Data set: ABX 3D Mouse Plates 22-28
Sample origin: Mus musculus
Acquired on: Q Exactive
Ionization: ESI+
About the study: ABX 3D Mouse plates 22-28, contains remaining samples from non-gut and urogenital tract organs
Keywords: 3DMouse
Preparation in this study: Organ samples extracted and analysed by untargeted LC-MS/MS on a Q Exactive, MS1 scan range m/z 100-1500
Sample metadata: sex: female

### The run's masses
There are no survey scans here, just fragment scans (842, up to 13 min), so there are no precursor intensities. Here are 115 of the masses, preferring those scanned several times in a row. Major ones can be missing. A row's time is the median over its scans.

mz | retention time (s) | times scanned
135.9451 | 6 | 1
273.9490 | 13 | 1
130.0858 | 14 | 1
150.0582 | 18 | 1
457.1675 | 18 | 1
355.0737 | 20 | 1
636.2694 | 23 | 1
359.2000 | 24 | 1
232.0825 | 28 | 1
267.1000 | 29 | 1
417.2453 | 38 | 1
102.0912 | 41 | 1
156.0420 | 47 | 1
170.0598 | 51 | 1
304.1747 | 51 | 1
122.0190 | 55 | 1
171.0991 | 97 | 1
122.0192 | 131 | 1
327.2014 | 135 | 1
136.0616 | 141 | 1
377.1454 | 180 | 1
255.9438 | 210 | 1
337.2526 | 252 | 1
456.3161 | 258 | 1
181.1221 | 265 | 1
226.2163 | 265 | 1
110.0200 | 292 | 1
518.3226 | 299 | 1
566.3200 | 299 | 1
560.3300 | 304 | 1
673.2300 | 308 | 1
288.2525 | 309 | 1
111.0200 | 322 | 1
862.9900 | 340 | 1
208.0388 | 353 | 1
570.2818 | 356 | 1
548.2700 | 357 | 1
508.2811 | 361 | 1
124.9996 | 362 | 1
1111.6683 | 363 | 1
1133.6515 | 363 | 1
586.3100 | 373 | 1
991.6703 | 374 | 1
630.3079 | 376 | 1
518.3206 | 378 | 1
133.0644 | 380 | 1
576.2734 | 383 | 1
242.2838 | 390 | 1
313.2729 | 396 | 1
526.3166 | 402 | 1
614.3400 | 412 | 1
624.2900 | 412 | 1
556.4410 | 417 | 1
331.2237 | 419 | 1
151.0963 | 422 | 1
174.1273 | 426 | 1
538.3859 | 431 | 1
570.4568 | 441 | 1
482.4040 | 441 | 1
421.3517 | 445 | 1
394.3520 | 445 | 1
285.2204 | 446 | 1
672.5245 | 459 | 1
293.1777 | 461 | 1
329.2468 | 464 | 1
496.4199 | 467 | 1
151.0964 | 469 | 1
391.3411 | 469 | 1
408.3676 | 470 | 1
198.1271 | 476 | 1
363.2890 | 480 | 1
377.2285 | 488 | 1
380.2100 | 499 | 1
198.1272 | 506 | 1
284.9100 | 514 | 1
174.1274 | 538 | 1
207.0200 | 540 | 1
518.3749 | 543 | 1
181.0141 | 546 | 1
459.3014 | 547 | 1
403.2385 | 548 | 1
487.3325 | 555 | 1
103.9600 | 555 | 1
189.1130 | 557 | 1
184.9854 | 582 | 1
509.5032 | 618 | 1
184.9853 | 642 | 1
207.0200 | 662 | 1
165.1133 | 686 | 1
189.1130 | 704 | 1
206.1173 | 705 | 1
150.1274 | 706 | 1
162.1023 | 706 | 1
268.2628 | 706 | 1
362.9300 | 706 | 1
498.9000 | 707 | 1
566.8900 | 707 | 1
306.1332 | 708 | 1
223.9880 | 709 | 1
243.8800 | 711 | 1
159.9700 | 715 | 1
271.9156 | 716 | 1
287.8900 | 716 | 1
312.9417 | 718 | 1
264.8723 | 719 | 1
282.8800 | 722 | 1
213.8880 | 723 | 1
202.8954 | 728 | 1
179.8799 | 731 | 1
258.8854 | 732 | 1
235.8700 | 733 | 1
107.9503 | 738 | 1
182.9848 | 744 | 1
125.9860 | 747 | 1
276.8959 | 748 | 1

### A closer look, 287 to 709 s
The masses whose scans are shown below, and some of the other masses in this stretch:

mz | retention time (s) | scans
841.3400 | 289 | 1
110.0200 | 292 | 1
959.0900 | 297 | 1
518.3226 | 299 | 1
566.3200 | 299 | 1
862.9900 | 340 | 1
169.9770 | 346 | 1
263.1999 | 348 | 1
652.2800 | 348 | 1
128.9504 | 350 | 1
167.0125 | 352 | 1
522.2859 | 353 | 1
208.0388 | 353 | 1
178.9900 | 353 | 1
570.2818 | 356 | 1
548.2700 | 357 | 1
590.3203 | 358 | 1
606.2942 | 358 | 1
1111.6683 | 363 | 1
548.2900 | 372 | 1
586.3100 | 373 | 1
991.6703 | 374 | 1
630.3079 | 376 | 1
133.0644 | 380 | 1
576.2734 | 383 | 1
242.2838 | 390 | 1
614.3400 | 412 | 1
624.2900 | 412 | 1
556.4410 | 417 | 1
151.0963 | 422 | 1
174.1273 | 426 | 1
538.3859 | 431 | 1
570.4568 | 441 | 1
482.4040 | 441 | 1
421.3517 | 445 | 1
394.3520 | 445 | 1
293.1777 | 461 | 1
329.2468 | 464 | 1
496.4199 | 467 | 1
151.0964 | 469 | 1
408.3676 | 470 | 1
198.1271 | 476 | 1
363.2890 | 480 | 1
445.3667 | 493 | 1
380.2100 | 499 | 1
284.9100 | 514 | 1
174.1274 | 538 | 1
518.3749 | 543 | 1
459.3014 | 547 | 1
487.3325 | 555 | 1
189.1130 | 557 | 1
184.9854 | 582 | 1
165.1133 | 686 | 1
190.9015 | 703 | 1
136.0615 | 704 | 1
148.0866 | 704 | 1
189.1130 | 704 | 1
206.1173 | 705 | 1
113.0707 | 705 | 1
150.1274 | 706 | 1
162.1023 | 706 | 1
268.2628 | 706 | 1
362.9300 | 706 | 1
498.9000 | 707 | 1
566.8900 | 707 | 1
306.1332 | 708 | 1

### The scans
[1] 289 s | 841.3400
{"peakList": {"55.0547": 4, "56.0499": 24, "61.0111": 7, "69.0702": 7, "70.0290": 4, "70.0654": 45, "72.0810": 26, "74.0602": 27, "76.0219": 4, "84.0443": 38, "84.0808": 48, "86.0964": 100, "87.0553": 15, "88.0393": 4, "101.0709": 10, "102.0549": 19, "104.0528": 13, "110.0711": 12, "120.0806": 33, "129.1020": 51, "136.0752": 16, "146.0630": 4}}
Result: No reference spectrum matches. No confident formula. Fragments with one fitting formula: 136.0752 C8H10NO+, 129.1020 C6H13N2O+, 120.0806 C8H10N+, 110.0711 C5H8N3+, 102.0549 C4H8NO2+, 101.0709 C4H9N2O+, 87.0553 C3H7N2O+, 86.0964 C5H12N+, 84.0808 C5H10N+, 84.0443 C4H6NO+, 74.0602 C3H8NO+, 72.0810 C4H10N+, 70.0654 C4H8N+, 69.0702 C5H9+, 56.0499 C3H6N+. Commonly read as 136.0752 (tyrosine immonium), 120.0806 (phenylalanine immonium), 86.0964 (leucine or isoleucine immonium), though other structures fit.

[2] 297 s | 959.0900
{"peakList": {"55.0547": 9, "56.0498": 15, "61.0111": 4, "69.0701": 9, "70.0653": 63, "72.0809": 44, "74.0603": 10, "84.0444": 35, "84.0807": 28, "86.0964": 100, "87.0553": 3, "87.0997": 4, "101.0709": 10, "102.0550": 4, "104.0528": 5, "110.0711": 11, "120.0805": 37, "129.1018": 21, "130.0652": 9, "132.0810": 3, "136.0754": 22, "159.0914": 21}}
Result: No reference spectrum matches. No confident formula. Fragments with one fitting formula: 159.0914 C10H11N2+, 136.0754 C8H10NO+, 130.0652 C9H8N+, 129.1018 C6H13N2O+, 120.0805 C8H10N+, 110.0711 C5H8N3+, 101.0709 C4H9N2O+, 86.0964 C5H12N+, 84.0807 C5H10N+, 84.0444 C4H6NO+, 74.0603 C3H8NO+, 72.0809 C4H10N+, 70.0653 C4H8N+, 69.0701 C5H9+, 56.0498 C3H6N+, 55.0547 C4H7+. Commonly read as 159.0914 (tryptophan immonium), 136.0754 (tyrosine immonium), 120.0805 (phenylalanine immonium), though other structures fit.

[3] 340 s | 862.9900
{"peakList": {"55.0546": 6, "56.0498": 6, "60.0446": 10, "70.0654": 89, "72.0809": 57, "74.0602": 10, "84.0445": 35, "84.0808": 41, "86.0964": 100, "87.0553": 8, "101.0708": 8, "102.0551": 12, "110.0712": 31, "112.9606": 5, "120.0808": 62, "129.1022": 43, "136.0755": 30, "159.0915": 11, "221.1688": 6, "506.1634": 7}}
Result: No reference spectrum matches. No confident formula. Fragments with one fitting formula: 159.0915 C10H11N2+, 136.0755 C8H10NO+, 129.1022 C6H13N2O+, 120.0808 C8H10N+, 110.0712 C5H8N3+, 102.0551 C4H8NO2+, 101.0708 C4H9N2O+, 87.0553 C3H7N2O+, 86.0964 C5H12N+, 84.0808 C5H10N+, 84.0445 C4H6NO+, 74.0602 C3H8NO+, 72.0809 C4H10N+, 70.0654 C4H8N+, 60.0446 C2H6NO+, 56.0498 C3H6N+, 55.0546 C4H7+. Commonly read as 136.0755 (tyrosine immonium), 120.0808 (phenylalanine immonium), 110.0712 (histidine immonium), though other structures fit.

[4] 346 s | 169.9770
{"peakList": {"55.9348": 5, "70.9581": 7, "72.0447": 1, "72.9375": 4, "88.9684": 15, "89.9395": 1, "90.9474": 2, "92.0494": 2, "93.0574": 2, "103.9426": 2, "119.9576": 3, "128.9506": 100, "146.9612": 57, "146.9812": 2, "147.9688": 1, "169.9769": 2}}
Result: Reads as inorganic or metal-containing ion. Confidence 0.80.

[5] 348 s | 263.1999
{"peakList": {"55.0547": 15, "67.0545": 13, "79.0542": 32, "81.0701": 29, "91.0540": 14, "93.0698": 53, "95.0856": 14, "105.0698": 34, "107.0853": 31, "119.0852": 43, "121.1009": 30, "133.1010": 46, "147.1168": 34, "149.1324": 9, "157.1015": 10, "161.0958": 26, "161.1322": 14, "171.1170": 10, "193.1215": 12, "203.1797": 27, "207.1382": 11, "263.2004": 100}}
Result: A weak lead: FA 17:3;O, C17H28O3, [M+H-H2O]+. Confidence 0.68.
Peaks: 263.2004 C17H27O2+ (precursor); 207.1382 C13H19O2+; 203.1797 C15H23+; 193.1215 C12H17O2+; 161.1322 C12H17+; 161.0958 C11H13O+; 149.1324 C11H17+; 147.1168 C11H15+; 133.1010 C10H13+; 121.1009 C9H13+; 119.0852 C9H11+; 107.0853 C8H11+; 105.0698 C8H9+; 95.0856 C7H11+; 93.0698 C7H9+; 91.0540 C7H7+; 81.0701 C6H9+; 79.0542 C6H7+; 67.0545 C5H7+; 55.0547 C4H7+

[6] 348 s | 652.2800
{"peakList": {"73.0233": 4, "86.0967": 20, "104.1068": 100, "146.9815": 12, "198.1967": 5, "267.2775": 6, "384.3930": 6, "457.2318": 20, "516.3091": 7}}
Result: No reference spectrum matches. No confident formula. Fragments with one fitting formula: 104.1068 C5H14NO+, 86.0967 C5H12N+. Commonly read as 104.1068 (choline), 86.0967 (leucine or isoleucine immonium), though other structures fit.

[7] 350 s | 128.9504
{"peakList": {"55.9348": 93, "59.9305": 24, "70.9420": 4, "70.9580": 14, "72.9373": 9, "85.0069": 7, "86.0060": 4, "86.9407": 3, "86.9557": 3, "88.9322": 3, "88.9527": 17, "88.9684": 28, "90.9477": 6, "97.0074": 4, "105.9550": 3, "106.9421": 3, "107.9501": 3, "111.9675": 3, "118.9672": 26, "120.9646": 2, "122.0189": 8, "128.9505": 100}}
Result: Reads as inorganic or metal-containing ion. Confidence 0.80.

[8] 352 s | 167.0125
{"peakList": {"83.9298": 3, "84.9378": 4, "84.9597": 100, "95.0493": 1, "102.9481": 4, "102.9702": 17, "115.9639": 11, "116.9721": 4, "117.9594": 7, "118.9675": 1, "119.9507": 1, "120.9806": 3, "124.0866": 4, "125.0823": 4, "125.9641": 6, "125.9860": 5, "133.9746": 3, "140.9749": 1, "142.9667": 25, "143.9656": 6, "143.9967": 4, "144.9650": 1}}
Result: Reads as inorganic or metal-containing ion. Confidence 0.80.

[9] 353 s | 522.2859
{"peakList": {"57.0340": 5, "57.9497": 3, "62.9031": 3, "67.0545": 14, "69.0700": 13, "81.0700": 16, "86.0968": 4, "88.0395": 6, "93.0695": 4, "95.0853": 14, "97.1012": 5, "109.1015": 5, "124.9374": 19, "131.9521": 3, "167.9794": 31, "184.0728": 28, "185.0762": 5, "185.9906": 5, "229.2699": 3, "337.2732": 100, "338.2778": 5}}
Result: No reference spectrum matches. No confident formula. Fragments with one fitting formula: 109.1015 C8H13+, 95.0853 C7H11+, 88.0395 C3H6NO2+, 81.0700 C6H9+, 69.0700 C5H9+, 67.0545 C5H7+.

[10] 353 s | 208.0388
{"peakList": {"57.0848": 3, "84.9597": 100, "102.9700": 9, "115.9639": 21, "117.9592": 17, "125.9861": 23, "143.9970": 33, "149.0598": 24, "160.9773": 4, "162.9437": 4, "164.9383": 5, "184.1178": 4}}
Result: Probably not a sample metabolite as such: calcium adduct ion, CaC7H10N3O2+. Confidence 0.80.

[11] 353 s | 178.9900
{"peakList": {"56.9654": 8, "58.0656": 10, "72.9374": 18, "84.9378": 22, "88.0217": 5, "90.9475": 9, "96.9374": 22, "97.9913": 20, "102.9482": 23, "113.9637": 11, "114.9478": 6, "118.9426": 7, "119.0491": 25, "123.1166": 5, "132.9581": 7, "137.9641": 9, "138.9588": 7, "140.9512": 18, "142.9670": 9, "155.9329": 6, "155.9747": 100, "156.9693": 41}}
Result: Reads as inorganic or metal-containing ion. Confidence 0.80.

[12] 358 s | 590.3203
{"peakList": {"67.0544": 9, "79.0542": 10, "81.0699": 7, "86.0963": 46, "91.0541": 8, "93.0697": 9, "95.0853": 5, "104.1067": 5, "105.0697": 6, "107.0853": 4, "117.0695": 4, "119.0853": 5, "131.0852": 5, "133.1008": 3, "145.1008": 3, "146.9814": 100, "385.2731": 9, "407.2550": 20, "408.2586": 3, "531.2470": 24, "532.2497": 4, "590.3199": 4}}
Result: A weak lead: LPC 22:6, C30H50NO7P, [M+Na]+. Confidence 0.60.
Peaks: 590.3199 C30H50NNaO7P+ (precursor); 531.2470 C27H41NaO7P+; 385.2731 C25H37O3+; 146.9814 C2H5NaO4P+; 131.0852 C10H11+; 119.0853 C9H11+; 107.0853 C8H11+; 105.0697 C8H9+; 104.1067 C5H14NO+; 95.0853 C7H11+; 93.0697 C7H9+; 91.0541 C7H7+; 86.0963 C5H12N+; 81.0699 C6H9+; 79.0542 C6H7+; 67.0544 C5H7+

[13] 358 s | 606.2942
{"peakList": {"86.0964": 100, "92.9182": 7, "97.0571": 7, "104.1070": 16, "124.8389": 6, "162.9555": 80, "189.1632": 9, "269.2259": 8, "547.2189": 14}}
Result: Comes out with scan 12, and the two masses fit one molecule, C30H50NO7P, as [M+Na]+ there and [M+K]+ here. A weak lead: LPC 22:6, C30H50NO7P, [M+K]+. This ion alone may not settle the call. Confidence 0.51.
Peaks: 269.2259 C20H29+; 189.1632 C14H21+; 162.9555 C2H5KO4P+; 104.1070 C5H14NO+; 86.0964 C5H12N+

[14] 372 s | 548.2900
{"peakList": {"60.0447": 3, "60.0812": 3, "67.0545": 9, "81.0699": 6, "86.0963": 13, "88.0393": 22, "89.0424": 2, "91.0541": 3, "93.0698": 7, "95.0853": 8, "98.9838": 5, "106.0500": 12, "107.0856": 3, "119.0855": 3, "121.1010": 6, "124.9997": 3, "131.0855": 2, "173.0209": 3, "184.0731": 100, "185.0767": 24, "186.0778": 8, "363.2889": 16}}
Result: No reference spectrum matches. No confident formula. Fragments with one fitting formula: 121.1010 C9H13+, 106.0500 C3H8NO3+, 95.0853 C7H11+, 93.0698 C7H9+, 88.0393 C3H6NO2+, 86.0963 C5H12N+, 81.0699 C6H9+, 67.0545 C5H7+.

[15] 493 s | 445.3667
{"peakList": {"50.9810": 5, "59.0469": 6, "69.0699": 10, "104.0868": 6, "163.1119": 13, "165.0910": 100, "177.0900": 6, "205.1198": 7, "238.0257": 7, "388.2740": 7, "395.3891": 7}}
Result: Ion C29H49O3+, likely [M+H]+ of C29H48O3; structure open. Confidence 0.72.
Peaks: 177.0900 C11H13O2+; 165.0910 C10H13O2+; 163.1119 C11H15O+; 69.0699 C5H9+
Structure candidates for C29H48O3 [M+H]+, most likely first: Cc1c(C)c2c(c(C)c1O)CCC(C)(CCCC(C)CCCC(C)CCCC1(C)CO1)O2 (in silico) (6%); Cc1c(C)c2c(c(C)c1O)CC(=O)C(C)(CCCC(C)CCCC(C)CCCC(C)C)O2 (5%); something else (89%)

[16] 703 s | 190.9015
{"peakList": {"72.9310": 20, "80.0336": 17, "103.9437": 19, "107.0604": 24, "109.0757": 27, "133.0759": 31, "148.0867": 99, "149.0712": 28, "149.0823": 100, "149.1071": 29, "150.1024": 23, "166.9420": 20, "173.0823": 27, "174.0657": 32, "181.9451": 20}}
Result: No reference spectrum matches. No confident formula.

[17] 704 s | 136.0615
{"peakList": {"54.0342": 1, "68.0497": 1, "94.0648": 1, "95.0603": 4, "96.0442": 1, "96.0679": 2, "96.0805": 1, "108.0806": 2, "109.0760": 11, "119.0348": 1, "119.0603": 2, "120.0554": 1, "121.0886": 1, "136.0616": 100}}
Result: Composition C5H6N5+; not identified further.

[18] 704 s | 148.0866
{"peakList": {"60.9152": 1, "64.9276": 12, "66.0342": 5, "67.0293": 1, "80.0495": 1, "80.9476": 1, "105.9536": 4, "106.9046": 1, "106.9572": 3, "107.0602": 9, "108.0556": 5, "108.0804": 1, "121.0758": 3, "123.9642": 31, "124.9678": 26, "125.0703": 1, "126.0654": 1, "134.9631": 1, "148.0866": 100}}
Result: Best ion formula, uncertain: C8H10N3+.

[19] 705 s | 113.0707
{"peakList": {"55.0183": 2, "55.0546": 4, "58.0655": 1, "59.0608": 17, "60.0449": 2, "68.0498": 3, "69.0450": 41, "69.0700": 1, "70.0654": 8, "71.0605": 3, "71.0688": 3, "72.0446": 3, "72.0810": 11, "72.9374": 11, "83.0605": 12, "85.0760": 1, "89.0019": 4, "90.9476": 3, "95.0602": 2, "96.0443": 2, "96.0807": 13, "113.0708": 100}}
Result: Ion C5H9N2O+, likely [M+H]+ of C5H8N2O; structure open. Confidence 0.90.
Peaks: 113.0708 C5H9N2O+ (precursor); 96.0443 C5H6NO+; 95.0602 C5H7N2+; 83.0605 C4H7N2+; 72.0446 C3H6NO+; 71.0605 C3H7N2+; 70.0654 C4H8N+; 69.0450 C3H5N2+; 68.0498 C4H6N+; 60.0449 C2H6NO+; 59.0608 C2H7N2+; 55.0546 C4H7+; 55.0183 C3H3O+
Structure candidates for C5H8N2O [M+H]+, most likely first: OCCn1ccnc1 (18%); something else (82%)

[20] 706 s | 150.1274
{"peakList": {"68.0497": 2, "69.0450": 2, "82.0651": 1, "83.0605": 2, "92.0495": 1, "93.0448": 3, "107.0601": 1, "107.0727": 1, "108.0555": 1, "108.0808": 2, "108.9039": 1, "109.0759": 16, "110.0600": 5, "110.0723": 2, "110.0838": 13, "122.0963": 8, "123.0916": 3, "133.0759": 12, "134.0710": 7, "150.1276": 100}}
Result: Composition C10H16N+; not identified further.

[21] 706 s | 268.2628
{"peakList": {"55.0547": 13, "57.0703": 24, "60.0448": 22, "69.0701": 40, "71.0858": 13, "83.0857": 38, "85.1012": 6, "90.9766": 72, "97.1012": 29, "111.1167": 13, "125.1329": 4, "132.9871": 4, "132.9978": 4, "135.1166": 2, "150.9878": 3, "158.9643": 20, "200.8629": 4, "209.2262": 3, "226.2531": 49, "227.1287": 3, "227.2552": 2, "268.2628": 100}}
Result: Best ion formula, uncertain: C17H34NO+. Confidence 0.80.
Peaks: 268.2628 C17H34NO+ (precursor); 226.2531 C15H32N+; 209.2262 C15H29+; 125.1329 C9H17+; 111.1167 C8H15+; 97.1012 C7H13+; 85.1012 C6H13+; 83.0857 C6H11+; 71.0858 C5H11+; 69.0701 C5H9+; 60.0448 C2H6NO+; 57.0703 C4H9+; 55.0547 C4H7+
Structure candidates for C17H33NO [M+H]+, most likely first: N-[(E)-pentadec-2-enyl]acetamide, CCCCCCCCCCCCC=CCNC(C)=O (37%); something else (63%)

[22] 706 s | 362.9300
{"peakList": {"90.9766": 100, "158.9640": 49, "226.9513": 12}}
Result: Reads as salt cluster ion. Confidence 0.97.

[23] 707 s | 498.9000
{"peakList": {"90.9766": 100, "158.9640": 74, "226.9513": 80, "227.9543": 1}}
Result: Reads as salt cluster ion. Confidence 0.96.

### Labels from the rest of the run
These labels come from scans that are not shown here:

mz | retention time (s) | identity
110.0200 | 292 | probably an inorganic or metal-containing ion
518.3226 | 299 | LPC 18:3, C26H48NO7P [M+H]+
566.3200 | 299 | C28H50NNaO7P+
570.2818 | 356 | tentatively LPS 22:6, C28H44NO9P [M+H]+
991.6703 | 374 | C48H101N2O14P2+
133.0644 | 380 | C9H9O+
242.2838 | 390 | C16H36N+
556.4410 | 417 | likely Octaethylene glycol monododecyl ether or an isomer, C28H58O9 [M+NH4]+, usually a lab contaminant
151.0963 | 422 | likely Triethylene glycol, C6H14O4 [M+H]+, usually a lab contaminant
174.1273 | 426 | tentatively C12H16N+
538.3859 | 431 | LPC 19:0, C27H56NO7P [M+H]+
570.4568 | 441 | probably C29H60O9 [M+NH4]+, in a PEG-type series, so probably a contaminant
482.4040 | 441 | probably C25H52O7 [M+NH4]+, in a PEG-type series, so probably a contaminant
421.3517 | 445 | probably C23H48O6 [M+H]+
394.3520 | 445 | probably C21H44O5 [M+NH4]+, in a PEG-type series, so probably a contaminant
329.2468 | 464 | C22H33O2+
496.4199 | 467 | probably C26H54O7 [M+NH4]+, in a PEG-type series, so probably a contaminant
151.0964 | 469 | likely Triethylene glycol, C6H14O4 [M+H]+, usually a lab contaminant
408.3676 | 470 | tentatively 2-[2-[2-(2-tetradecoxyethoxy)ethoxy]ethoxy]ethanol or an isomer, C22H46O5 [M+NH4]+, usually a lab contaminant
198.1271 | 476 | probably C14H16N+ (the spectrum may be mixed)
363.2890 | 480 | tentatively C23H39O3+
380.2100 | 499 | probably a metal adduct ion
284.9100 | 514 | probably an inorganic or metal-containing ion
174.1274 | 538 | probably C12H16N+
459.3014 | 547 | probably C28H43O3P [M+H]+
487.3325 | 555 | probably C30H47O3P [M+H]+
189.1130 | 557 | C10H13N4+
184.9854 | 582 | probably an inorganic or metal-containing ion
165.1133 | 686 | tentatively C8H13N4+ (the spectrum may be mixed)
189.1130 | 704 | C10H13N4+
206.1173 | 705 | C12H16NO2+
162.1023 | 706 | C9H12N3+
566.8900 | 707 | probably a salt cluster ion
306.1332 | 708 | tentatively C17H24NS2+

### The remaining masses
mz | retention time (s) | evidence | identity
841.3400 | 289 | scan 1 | no label
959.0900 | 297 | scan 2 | no label
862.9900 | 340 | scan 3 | no label
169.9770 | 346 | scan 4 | probably an inorganic or metal-containing ion
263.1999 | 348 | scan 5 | tentatively FA 17:3;O, C17H28O3 [M+H-H2O]+
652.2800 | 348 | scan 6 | no label
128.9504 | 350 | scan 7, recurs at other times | probably an inorganic or metal-containing ion (perhaps background, or a peak's tail)
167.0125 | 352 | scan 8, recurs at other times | probably an inorganic or metal-containing ion (perhaps background, or a peak's tail)
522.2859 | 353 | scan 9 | no label
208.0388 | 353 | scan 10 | probably a calcium adduct ion
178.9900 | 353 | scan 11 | probably an inorganic or metal-containing ion
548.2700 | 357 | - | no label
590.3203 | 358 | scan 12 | tentatively LPC 22:6, C30H50NO7P [M+Na]+
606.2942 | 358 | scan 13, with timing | probably [M+K]+ of the molecule that gives 590.3203 (tentatively LPC 22:6)
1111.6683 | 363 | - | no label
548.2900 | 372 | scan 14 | no label
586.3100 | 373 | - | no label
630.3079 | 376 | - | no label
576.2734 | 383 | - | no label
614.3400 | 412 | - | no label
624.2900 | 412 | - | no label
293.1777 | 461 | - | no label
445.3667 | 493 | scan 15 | probably C29H48O3 [M+H]+
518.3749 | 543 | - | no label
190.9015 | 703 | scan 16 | no label
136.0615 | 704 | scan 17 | probably C5H6N5+
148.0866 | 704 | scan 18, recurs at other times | tentatively C8H10N3+ (perhaps background, or a peak's tail)
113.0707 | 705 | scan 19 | probably C5H8N2O [M+H]+
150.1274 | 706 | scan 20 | probably C10H16N+
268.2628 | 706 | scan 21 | tentatively C17H34NO+
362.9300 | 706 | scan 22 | probably a salt cluster ion
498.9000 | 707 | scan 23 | probably a salt cluster ion

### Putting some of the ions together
- At 358 s, 2 masses probably come from one molecule, tentatively LPC 22:6 (C30H50NO7P): 590.3203 [M+Na]+ and 606.2942 [M+K]+.